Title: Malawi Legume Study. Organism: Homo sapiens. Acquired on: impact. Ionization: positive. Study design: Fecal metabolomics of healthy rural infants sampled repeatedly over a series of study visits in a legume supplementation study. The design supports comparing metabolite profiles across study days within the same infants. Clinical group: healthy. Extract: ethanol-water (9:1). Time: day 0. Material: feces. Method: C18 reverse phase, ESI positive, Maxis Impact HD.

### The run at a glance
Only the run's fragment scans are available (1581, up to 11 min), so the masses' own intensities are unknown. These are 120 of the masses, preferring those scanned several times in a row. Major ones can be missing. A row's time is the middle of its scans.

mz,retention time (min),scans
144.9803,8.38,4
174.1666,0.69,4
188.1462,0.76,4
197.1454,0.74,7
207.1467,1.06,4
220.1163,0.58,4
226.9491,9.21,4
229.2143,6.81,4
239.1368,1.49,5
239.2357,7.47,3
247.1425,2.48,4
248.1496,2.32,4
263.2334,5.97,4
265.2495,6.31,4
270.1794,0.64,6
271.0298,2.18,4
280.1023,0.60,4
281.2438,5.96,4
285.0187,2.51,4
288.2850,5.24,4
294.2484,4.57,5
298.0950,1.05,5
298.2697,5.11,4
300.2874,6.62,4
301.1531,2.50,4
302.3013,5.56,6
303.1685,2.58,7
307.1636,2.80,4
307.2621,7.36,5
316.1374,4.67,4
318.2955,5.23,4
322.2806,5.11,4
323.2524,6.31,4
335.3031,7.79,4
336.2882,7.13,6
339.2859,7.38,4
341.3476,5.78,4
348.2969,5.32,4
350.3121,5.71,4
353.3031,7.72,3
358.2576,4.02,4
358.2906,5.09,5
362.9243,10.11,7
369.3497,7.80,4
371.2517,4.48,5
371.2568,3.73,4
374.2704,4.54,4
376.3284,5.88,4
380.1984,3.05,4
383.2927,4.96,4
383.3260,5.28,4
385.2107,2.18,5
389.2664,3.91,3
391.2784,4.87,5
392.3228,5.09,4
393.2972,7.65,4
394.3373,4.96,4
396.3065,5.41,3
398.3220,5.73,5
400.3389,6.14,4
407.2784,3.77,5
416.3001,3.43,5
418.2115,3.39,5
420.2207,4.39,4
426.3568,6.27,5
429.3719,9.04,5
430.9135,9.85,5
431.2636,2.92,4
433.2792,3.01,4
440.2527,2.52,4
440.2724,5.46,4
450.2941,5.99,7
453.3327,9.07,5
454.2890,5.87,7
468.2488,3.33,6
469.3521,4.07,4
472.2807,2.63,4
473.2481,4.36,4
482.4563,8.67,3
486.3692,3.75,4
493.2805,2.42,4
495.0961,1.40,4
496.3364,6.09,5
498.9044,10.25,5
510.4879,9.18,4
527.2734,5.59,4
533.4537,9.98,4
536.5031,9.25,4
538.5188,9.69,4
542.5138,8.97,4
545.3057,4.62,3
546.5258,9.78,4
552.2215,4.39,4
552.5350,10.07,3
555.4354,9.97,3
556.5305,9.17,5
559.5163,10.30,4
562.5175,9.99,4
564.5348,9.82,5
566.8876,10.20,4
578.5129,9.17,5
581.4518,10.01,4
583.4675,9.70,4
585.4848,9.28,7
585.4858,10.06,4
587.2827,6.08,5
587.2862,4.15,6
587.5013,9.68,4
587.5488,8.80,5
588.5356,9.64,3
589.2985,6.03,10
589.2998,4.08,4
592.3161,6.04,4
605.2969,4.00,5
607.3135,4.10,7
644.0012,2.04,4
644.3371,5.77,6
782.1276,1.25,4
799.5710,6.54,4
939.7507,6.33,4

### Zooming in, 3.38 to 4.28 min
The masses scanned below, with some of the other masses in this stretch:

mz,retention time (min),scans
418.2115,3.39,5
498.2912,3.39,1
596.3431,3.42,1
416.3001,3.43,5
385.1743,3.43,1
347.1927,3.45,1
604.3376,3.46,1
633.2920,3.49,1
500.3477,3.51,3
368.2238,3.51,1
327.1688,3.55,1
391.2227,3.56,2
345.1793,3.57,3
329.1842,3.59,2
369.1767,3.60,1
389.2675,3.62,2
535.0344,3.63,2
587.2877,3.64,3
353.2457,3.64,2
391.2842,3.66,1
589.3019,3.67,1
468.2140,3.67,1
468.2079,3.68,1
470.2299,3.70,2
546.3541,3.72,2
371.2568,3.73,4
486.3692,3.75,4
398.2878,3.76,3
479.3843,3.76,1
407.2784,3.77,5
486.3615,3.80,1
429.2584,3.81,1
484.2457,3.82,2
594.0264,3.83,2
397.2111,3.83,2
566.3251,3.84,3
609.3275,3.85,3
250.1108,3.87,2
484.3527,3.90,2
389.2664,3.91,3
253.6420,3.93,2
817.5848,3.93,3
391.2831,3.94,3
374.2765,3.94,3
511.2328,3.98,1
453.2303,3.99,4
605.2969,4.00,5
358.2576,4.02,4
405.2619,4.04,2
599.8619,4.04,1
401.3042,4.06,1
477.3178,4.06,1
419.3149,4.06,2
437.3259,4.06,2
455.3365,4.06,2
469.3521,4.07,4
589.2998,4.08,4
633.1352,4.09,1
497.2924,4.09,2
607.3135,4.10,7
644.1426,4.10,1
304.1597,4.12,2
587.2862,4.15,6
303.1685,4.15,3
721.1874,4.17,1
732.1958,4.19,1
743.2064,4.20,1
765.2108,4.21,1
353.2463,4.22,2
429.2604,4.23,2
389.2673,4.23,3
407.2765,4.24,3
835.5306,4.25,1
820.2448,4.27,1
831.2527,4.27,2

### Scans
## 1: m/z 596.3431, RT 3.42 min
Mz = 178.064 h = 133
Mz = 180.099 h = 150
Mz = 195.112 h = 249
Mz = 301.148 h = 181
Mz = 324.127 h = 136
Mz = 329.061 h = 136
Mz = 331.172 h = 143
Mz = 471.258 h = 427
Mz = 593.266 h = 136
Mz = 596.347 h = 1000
Unassigned.

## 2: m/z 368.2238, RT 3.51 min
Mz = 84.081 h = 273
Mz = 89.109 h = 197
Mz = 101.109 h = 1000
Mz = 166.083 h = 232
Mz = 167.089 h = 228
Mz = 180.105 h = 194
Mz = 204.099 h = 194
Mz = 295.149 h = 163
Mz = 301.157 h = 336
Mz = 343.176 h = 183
Small ions: 84.081 C5H10N+. Possible markers: 84.081 (lysine or pipecolate immonium).

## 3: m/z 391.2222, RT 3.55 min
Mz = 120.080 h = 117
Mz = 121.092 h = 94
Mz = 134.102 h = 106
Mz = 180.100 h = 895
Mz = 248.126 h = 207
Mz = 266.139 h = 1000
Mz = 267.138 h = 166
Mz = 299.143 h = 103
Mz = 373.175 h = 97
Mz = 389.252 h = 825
Small ions: 120.080 C8H10N+.

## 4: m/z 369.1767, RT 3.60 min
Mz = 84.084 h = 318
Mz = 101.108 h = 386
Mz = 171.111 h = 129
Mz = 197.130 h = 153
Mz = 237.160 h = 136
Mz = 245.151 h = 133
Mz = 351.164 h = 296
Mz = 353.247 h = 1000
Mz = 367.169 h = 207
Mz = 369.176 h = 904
Mass differences fit H2O to 351.164. Small ions: 101.108 C5H13N2+.

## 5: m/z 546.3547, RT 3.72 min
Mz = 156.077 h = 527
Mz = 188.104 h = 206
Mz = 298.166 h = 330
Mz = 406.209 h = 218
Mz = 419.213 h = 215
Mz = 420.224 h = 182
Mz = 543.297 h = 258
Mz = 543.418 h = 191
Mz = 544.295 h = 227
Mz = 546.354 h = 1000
Tentatively His-CA, CC(CCC(=O)NC(Cc1cnc[nH]1)C(=O)O)C1CCC2C3C(O)CC4CC(O)CCC4(C)C3CC(O)C12C or a related isomer (C30H47N3O6, [M+H]+). This scan alone may not settle the call.
Peaks: 546.354 precursor; 156.077 C6H10N3O2+
Ranked candidates for C30H47N3O6 [M+H]+: His-CA, CC(CCC(=O)NC(Cc1cnc[nH]1)C(=O)O)C1CCC2C3C(O)CC4CC(O)CCC4(C)C3CC(O)C12C: 12%; CC(CCC(=O)c1ncc(CC(N)C(=O)O)[nH]1)C1CCC2C3C(O)CC4CC(O)CCC4(C)C3CC(O)C12C: 3%; other: 85%

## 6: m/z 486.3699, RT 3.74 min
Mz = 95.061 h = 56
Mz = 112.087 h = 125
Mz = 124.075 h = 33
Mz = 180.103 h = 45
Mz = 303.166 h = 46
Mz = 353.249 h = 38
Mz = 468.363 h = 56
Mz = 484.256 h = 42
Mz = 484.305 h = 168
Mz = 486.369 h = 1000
Tentative composition C29H48N3O3+.

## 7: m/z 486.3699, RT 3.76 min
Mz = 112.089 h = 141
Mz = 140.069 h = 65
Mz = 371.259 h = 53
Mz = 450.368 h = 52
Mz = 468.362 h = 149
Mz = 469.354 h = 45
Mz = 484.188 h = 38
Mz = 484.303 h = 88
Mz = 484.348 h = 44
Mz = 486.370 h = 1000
Unknown.

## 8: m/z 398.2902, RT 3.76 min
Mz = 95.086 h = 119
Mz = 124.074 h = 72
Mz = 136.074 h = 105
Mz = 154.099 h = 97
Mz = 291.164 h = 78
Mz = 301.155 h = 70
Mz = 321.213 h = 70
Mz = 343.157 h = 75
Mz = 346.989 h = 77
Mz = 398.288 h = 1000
Tentative composition C22H40NO5+.

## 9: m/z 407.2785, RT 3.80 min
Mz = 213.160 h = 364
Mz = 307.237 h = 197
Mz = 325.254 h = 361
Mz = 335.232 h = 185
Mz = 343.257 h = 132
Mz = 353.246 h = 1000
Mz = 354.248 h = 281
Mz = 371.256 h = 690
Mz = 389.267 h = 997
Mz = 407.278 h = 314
Tentatively 3-alpha-7-beta-12-keto, CC(CCC(=O)O)C1CCC2C3C(O)CC4CC(O)CCC4(C)C3CC(=O)C12C (C24H38O5, [M+H]+). This scan alone may not settle the call.
Peaks: 407.278 precursor; 389.267 C24H37O4+ (loss of H2O); 371.256 C24H35O3+ (loss of 2 H2O); 353.246 C24H33O2+ (loss of 3 H2O)
Ranked candidates for C24H38O5 [M+H]+: 3-alpha-7-beta-12-keto, CC(CCC(=O)O)C1CCC2C3C(O)CC4CC(O)CCC4(C)C3CC(=O)C12C: 54%; 3alpha,12beta-Dihydroxy-11-oxo-5beta-cholan-24-oic Acid, CC(CCC(=O)O)C1CCC2C3CCC4CC(O)CCC4(C)C3C(=O)C(O)C12C: 4%; CC(CCC(=O)O)C1CC(=O)C2C3CCC4CC(O)CCC4(C)C3CC(O)C12C: 4%; other: 38%

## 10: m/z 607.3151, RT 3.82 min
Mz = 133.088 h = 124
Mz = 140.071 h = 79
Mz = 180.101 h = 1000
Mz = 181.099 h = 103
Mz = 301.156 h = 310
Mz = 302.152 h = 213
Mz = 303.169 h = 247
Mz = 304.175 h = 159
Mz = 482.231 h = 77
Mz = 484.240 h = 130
Ion C33H43N4O7+, likely [M+H]+ of C33H42N4O7; structure open. Class: Tetrapyrroles and derivatives. This scan alone may not settle the call.
Peaks: 484.240 C26H34N3O6+; 304.175 C14H26NO6+; 303.169 C17H23N2O3+; 181.099 C14H13+; 180.101 C10H14NO2+; 140.071 C7H10NO2+

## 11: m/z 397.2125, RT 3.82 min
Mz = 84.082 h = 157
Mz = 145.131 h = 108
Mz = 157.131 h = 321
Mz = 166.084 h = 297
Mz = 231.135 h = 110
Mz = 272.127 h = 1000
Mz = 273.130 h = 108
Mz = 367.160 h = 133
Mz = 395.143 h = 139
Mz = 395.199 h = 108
Tentative composition C23H29N2O4+. This scan alone may not settle the call.

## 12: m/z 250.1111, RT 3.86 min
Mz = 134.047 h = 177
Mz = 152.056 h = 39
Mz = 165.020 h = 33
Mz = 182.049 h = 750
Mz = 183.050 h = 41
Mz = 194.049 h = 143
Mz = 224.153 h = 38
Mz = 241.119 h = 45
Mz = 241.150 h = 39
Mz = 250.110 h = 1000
Tentatively N-(3-methylbut-2-enyl)-2-methylsulfanyl-7H-purin-6-amine, CSc1nc(NCC=C(C)C)c2[nH]cnc2n1 (C11H15N5S, [M+H]+). This scan alone may not settle the call.
Peaks: 250.110 precursor; 194.049 C7H8N5S+ (loss of C4H8); 182.049 C6H8N5S+ (loss of C5H8); 134.047 C5H4N5+
Ranked candidates for C11H15N5S [M+H]+: N-(3-methylbut-2-enyl)-2-methylsulfanyl-7H-purin-6-amine, CSc1nc(NCC=C(C)C)c2[nH]cnc2n1: 53%; other: 47%

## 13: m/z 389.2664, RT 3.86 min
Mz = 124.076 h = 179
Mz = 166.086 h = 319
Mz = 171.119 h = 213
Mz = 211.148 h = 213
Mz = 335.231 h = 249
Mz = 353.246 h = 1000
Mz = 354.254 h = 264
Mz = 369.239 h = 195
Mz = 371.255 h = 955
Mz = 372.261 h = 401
The ion is C24H37O4+. This scan alone may not settle the call.

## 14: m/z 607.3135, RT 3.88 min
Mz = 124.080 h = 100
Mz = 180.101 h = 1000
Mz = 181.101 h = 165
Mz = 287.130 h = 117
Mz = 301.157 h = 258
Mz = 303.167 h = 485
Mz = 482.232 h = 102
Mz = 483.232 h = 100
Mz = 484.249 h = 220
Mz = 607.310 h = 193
Ion C33H43N4O7+, likely [M+H]+ of C33H42N4O7; structure open. Class: Tetrapyrroles and derivatives. This scan alone may not settle the call.
Peaks: 607.310 precursor; 484.249 C31H34NO4+; 482.232 C31H32NO4+; 301.157 C22H21O+; 181.101 C14H13+; 180.101 C10H14NO2+

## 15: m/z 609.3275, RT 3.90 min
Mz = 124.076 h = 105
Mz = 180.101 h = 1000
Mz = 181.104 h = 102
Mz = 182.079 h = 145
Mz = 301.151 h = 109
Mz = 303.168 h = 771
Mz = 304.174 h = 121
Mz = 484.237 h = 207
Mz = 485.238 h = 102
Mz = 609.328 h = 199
Ion C33H45N4O7+, likely [M+H]+ of C33H44N4O7; structure open.
Peaks: 609.328 precursor; 485.238 C25H33N4O6+; 304.174 C14H26NO6+; 180.101 C10H14NO2+; 124.076 C7H10NO+

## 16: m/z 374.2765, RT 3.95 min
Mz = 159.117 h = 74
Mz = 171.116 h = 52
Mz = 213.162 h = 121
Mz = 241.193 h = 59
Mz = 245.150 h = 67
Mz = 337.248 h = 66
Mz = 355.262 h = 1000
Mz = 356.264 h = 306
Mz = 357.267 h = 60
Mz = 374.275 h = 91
Small ions: 171.116 C13H15+, 159.117 C12H15+.

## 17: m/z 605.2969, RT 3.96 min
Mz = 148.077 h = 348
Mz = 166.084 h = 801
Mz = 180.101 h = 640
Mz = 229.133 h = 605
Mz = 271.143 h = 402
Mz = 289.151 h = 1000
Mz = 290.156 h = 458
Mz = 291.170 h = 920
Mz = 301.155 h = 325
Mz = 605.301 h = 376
Tentative composition C33H41N4O7+. This scan alone may not settle the call.
Peaks: 301.155 C17H21N2O3+; 291.170 C16H23N2O3+; 271.143 C16H19N2O2+; 229.133 C14H17N2O+; 180.101 C10H14NO2+

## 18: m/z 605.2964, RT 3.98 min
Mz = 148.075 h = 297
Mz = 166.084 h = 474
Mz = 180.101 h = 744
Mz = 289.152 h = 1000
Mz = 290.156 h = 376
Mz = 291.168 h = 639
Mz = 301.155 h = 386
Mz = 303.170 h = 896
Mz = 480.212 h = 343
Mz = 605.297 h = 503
Tentative composition C33H41N4O7+. This scan alone may not settle the call.
Peaks: 303.170 C17H23N2O3+; 301.155 C17H21N2O3+; 291.168 C16H23N2O3+; 180.101 C10H14NO2+; 148.075 C9H10NO+

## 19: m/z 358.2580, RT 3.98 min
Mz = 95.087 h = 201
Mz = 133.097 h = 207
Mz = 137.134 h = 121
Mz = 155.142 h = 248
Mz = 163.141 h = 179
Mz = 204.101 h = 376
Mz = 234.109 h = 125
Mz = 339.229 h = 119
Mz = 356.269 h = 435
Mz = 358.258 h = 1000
Tentative composition C19H36NO5+. This scan alone may not settle the call.

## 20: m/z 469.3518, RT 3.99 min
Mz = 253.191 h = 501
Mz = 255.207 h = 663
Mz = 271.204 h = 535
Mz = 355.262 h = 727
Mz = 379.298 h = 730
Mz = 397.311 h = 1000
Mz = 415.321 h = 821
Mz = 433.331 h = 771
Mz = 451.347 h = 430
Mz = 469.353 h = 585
Ion C27H49O6+, likely [M+H]+ of C27H48O6; structure open.

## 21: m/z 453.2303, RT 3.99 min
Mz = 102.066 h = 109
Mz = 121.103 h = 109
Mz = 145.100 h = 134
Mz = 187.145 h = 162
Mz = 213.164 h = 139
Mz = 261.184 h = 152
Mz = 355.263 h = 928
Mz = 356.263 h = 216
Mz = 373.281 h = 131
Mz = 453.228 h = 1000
Tentative composition C24H37O6S+.
Peaks: 453.228 precursor; 355.263 C24H35O2+ (loss of H2O4S); 261.184 C17H25O2+; 213.164 C16H21+; 145.100 C11H13+

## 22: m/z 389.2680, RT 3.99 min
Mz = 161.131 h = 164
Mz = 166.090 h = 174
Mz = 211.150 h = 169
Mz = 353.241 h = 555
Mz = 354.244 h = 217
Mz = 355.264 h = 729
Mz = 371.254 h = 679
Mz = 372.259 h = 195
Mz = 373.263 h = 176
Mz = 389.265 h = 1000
Tentative composition C24H37O4+.

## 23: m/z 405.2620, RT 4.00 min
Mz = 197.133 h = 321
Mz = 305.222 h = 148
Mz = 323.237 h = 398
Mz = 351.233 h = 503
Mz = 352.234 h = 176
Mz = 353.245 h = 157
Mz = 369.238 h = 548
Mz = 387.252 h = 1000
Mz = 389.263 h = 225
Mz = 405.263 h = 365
Ion C24H37O5+, likely [M+H]+ of C24H36O5; structure open. Class: Steroids and steroid derivatives.
Peaks: 405.263 precursor; 387.252 C24H35O4+ (loss of H2O); 351.233 C24H31O2+ (loss of 3 H2O); 323.237 C23H31O+; 197.133 C15H17+

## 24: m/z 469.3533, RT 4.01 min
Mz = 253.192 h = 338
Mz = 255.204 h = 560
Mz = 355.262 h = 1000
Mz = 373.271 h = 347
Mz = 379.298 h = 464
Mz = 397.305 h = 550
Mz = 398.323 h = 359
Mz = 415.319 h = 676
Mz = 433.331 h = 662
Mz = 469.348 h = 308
Tentative composition C27H49O6+.

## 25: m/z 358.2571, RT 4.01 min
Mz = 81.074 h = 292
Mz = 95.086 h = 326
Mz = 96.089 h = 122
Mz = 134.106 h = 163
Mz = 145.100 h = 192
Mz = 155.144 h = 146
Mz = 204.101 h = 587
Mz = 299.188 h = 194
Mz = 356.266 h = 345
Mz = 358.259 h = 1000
Tentative composition C19H36NO5+. This scan alone may not settle the call.

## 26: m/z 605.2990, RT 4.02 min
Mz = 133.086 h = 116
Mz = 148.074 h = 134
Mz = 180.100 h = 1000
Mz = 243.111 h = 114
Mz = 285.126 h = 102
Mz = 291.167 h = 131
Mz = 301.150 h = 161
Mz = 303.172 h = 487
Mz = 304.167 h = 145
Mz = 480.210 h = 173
Tentative composition C33H41N4O7+.
Peaks: 480.210 C26H30N3O6+; 301.150 C12H21N4O5+; 291.167 C11H23N4O5+; 285.126 C21H17O+; 243.111 C14H15N2O2+

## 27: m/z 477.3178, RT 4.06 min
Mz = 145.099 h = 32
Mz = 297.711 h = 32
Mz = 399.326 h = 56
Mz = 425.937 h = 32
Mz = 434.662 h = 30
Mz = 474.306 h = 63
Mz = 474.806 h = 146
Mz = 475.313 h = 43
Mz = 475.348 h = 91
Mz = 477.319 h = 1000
Tentative composition C26H46NaO6+. Another ion of the same compound would help confirm this.

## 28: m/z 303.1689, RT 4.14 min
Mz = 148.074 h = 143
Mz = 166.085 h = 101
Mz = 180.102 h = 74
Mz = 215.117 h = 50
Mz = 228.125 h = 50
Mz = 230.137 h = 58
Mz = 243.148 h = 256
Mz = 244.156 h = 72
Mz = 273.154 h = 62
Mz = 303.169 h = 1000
Ion C17H23N2O3+, likely [M+H]+ of C17H22N2O3; structure open. This scan alone may not settle the call.
Peaks: 303.169 precursor; 243.148 C15H19N2O+ (loss of C2H4O2); 215.117 C13H15N2O+ (loss of C4H8O2); 180.102 C10H14NO2+; 166.085 C9H12NO2+; 148.074 C9H10NO+
Ranked candidates for C17H22N2O3 [M+H]+: CCC1=C(C)C(=O)NC1=Cc1[nH]c(C)c(CCC(=O)O)c1C: 17%; CCC1=C(CC)C(=Cc2[nH]cc(CCC(=O)O)c2C)NC1=O: 6%; CCC1=C(C)C(=O)NC1=Cc1cc(C)c(CCCC(=O)O)[nH]1: 5%; CCC1=C(C)C(=Cc2[nH]cc(CCC(=O)OC)c2C)NC1=O: 4%; other: 68%

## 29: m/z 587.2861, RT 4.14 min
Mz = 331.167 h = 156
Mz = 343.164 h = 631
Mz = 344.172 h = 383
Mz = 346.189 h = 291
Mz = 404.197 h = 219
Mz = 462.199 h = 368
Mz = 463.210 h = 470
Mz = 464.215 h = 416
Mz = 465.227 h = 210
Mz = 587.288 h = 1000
Tentative composition C33H39N4O6+.
Peaks: 587.288 precursor; 464.215 C26H30N3O5+; 463.210 C28H31O6+; 462.199 C26H28N3O5+; 346.189 C22H24N3O+; 343.164 C19H23N2O4+; 331.167 C23H23O2+
Ranked candidates for C33H38N4O6 [M+H]+: Phycourobilin, C=CC1=C(C)C(CC2=NC(=Cc3[nH]c(CC4NC(=O)C(C)=C4C=C)c(C)c3CCC(=O)O)C(CCC(=O)O)=C2C)NC1=O: 10%; C=CC1=C(C)C(Cc2[nH]c(C=c3[nH]c(=CC4=NC(=O)C(C)C4=CC)c(C)c3CCC(=O)O)c(CCC(=O)O)c2C)NC1=O: 6%; other: 84%

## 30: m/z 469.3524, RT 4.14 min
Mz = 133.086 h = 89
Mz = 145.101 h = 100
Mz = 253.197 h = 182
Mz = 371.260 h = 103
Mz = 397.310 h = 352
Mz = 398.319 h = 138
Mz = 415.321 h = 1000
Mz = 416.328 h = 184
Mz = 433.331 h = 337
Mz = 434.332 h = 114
The ion is C27H49O6+. This scan alone may not settle the call.
Peaks: 433.331 C27H45O4+ (loss of 2 H2O); 415.321 C27H43O3+ (loss of 3 H2O); 397.310 C27H41O2+; 371.260 C24H35O3+; 145.101 C11H13+

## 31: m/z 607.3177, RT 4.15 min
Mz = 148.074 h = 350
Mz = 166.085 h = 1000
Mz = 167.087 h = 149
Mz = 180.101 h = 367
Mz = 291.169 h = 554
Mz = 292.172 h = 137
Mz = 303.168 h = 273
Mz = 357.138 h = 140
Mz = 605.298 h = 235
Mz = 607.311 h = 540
Tentative composition C33H43N4O7+.
Peaks: 607.311 precursor; 357.138 C14H21N4O7+; 303.168 C17H23N2O3+; 291.169 C16H23N2O3+; 180.101 C10H14NO2+; 166.085 C9H12NO2+; 148.074 C9H10NO+

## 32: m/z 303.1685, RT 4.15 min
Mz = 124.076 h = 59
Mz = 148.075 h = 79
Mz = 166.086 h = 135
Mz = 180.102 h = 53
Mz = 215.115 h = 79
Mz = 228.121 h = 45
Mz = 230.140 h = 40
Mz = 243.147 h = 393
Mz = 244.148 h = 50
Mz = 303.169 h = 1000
Tentatively CCC1=C(C)C(=O)NC1=Cc1[nH]c(C)c(CCC(=O)O)c1C or a related isomer (C17H22N2O3, [M+H]+). Class: Tetrapyrroles and derivatives.
Peaks: 303.169 precursor; 243.147 C15H19N2O+ (loss of C2H4O2); 180.102 C10H14NO2+; 166.086 C9H12NO2+; 148.075 C9H10NO+; 124.076 C7H10NO+
Ranked candidates for C17H22N2O3 [M+H]+: CCC1=C(C)C(=O)NC1=Cc1[nH]c(C)c(CCC(=O)O)c1C: 20%; CCC1=C(CC)C(=Cc2[nH]cc(CCC(=O)O)c2C)NC1=O: 4%; CCC1=C(C)C(=O)NC1=Cc1cc(C)c(CCCC(=O)O)[nH]1: 3%; other: 73%

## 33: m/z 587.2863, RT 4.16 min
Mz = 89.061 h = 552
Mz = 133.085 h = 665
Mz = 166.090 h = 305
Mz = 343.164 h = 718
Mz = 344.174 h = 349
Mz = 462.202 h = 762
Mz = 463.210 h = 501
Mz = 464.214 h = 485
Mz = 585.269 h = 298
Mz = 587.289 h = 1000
Ion C33H39N4O6+, likely [M+H]+ of C33H38N4O6; structure open. This scan alone may not settle the call.
Peaks: 587.289 precursor; 464.214 C26H30N3O5+; 463.210 C28H31O6+; 344.174 C22H22N3O+; 343.164 C19H23N2O4+
Ranked candidates for C33H38N4O6 [M+H]+: C=CC1=C(C)C(Cc2[nH]c(C=c3[nH]c(=CC4=NC(=O)C(C)C4=CC)c(C)c3CCC(=O)O)c(CCC(=O)O)c2C)NC1=O: 42%; other: 58%

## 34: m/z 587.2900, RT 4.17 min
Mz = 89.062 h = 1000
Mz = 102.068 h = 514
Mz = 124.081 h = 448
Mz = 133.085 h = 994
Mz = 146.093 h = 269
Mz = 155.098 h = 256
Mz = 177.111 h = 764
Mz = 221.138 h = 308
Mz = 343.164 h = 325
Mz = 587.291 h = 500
Ion C33H39N4O6+, likely [M+H]+ of C33H38N4O6; structure open. Class: Tetrapyrroles and derivatives. This scan alone may not settle the call.
Peaks: 587.291 precursor; 343.164 C19H23N2O4+

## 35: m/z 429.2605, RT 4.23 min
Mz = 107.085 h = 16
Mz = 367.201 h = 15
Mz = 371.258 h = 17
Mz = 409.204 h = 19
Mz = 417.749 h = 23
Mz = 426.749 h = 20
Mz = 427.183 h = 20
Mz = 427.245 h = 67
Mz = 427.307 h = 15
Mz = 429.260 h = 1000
Tentative composition C24H38NaO5+. This scan alone may not settle the call.

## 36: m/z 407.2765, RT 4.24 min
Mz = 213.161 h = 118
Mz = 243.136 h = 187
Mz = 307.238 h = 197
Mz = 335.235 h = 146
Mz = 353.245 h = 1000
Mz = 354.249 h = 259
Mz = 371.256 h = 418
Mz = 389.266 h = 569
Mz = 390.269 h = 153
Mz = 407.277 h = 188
Tentatively 3-alpha-7-beta-12-keto, CC(CCC(=O)O)C1CCC2C3C(O)CC4CC(O)CCC4(C)C3CC(=O)C12C (C24H38O5, [M+H]+).
Peaks: 407.277 precursor; 389.266 C24H37O4+ (loss of H2O); 371.256 C24H35O3+ (loss of 2 H2O); 353.245 C24H33O2+ (loss of 3 H2O); 335.235 C24H31O+; 213.161 C16H21+
Ranked candidates for C24H38O5 [M+H]+: 3-alpha-7-beta-12-keto, CC(CCC(=O)O)C1CCC2C3C(O)CC4CC(O)CCC4(C)C3CC(=O)C12C: 57%; 3alpha,12beta-Dihydroxy-11-oxo-5beta-cholan-24-oic Acid, CC(CCC(=O)O)C1CCC2C3CCC4CC(O)CCC4(C)C3C(=O)C(O)C12C: 5%; CC(CCC(=O)O)C1CC(=O)C2C3CCC4CC(O)CCC4(C)C3CC(O)C12C: 4%; other: 34%

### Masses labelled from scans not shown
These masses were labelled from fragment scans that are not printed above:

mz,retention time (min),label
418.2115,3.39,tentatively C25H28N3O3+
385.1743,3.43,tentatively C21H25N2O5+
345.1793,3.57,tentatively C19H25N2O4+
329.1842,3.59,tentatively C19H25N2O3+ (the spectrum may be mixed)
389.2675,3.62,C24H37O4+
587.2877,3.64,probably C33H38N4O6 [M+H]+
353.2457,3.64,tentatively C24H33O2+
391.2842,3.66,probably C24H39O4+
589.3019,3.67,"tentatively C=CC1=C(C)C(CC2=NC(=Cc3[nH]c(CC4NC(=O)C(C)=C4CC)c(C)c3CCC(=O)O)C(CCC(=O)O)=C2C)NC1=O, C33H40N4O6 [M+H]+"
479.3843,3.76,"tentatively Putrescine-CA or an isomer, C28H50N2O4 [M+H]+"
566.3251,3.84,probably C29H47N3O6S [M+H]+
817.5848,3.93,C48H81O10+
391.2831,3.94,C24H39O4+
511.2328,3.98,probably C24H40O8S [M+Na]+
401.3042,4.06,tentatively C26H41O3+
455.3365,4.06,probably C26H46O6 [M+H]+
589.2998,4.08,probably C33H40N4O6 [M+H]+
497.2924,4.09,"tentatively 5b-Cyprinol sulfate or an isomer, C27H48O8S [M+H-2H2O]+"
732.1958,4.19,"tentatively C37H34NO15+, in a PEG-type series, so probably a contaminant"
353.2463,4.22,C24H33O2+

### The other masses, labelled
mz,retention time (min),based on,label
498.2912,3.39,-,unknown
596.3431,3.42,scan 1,unknown
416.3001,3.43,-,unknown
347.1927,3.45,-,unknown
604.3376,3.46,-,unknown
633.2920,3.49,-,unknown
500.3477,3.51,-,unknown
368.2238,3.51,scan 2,unknown
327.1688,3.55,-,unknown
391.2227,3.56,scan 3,unknown
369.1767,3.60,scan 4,unknown
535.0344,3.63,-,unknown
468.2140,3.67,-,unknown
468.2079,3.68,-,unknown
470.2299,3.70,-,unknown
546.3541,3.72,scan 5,"tentatively His-CA or an isomer, C30H47N3O6 [M+H]+"
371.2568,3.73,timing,probably [M+H-2H2O]+ of the molecule that gives 407.2784 (tentatively 3-alpha-7-beta-12-keto)
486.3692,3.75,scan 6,tentatively C29H48N3O3+
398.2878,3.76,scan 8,tentatively C22H40NO5+
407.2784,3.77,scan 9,"tentatively 3-alpha-7-beta-12-keto, C24H38O5 [M+H]+"
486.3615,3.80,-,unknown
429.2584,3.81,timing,probably [M+Na]+ of the molecule that gives 407.2784 (tentatively 3-alpha-7-beta-12-keto)
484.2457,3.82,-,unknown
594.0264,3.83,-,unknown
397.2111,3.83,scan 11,tentatively C23H29N2O4+
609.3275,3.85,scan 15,probably C33H44N4O7 [M+H]+
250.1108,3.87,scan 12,"tentatively N-(3-methylbut-2-enyl)-2-methylsulfanyl-7H-purin-6-amine, C11H15N5S [M+H]+"
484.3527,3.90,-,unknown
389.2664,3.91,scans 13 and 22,probably C24H37O4+
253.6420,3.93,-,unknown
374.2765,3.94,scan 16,unknown
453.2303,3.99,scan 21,tentatively C24H37O6S+
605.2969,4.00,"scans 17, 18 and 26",tentatively C33H41N4O7+
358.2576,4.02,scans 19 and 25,tentatively C19H36NO5+
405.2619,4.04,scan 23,probably C24H36O5 [M+H]+
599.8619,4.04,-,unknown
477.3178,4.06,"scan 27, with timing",probably [M+Na]+ of the molecule that gives 455.3365 (C26H46O6)
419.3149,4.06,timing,probably [M+H-2H2O]+ of the molecule that gives 455.3365 (C26H46O6)
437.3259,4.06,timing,probably [M+H-H2O]+ of the molecule that gives 455.3365 (C26H46O6)
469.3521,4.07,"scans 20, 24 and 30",probably C27H48O6 [M+H]+
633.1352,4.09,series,"probably a PEG-type polymer or detergent, one of a series 44.026 Da apart in neutral mass"
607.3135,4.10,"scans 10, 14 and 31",probably C33H42N4O7 [M+H]+
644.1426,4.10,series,"probably a PEG-type polymer or detergent, one of a series 44.026 Da apart in neutral mass"
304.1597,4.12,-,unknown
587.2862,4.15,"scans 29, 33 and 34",probably C33H38N4O6 [M+H]+
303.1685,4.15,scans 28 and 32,"tentatively CCC1=C(C)C(=O)NC1=Cc1[nH]c(C)c(CCC(=O)O)c1C or an isomer, C17H22N2O3 [M+H]+"
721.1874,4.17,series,"probably a PEG-type polymer or detergent, one of a series 44.026 Da apart in neutral mass"
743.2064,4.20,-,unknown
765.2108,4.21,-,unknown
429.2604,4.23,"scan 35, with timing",probably [M+Na]+ of the molecule that gives 407.2765 (tentatively 3-alpha-7-beta-12-keto)
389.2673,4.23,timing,probably [M+H-H2O]+ of the molecule that gives 407.2765 (tentatively 3-alpha-7-beta-12-keto)
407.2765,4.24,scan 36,"tentatively 3-alpha-7-beta-12-keto, C24H38O5 [M+H]+"
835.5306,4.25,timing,probably [2M+Na]+ of the molecule that gives 407.2765 (tentatively 3-alpha-7-beta-12-keto)
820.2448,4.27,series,"probably a PEG-type polymer or detergent, one of a series 44.026 Da apart in neutral mass"
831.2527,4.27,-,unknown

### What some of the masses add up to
- At 3.77 min, 3 masses probably come from one molecule, tentatively 3-alpha-7-beta-12-keto (C24H38O5): 407.2784 [M+H]+, 429.2584 [M+Na]+ and 371.2568 [M+H-2H2O]+.
- At 4.06 min, 4 masses probably come from one molecule, C26H46O6: 455.3365 [M+H]+, 477.3178 [M+Na]+, 437.3259 [M+H-H2O]+ and 419.3149 [M+H-2H2O]+.
- At 4.24 min, 4 masses probably come from one molecule, tentatively 3-alpha-7-beta-12-keto (C24H38O5): 407.2765 [M+H]+, 429.2604 [M+Na]+, 389.2673 [M+H-H2O]+ and 835.5306 [2M+Na]+.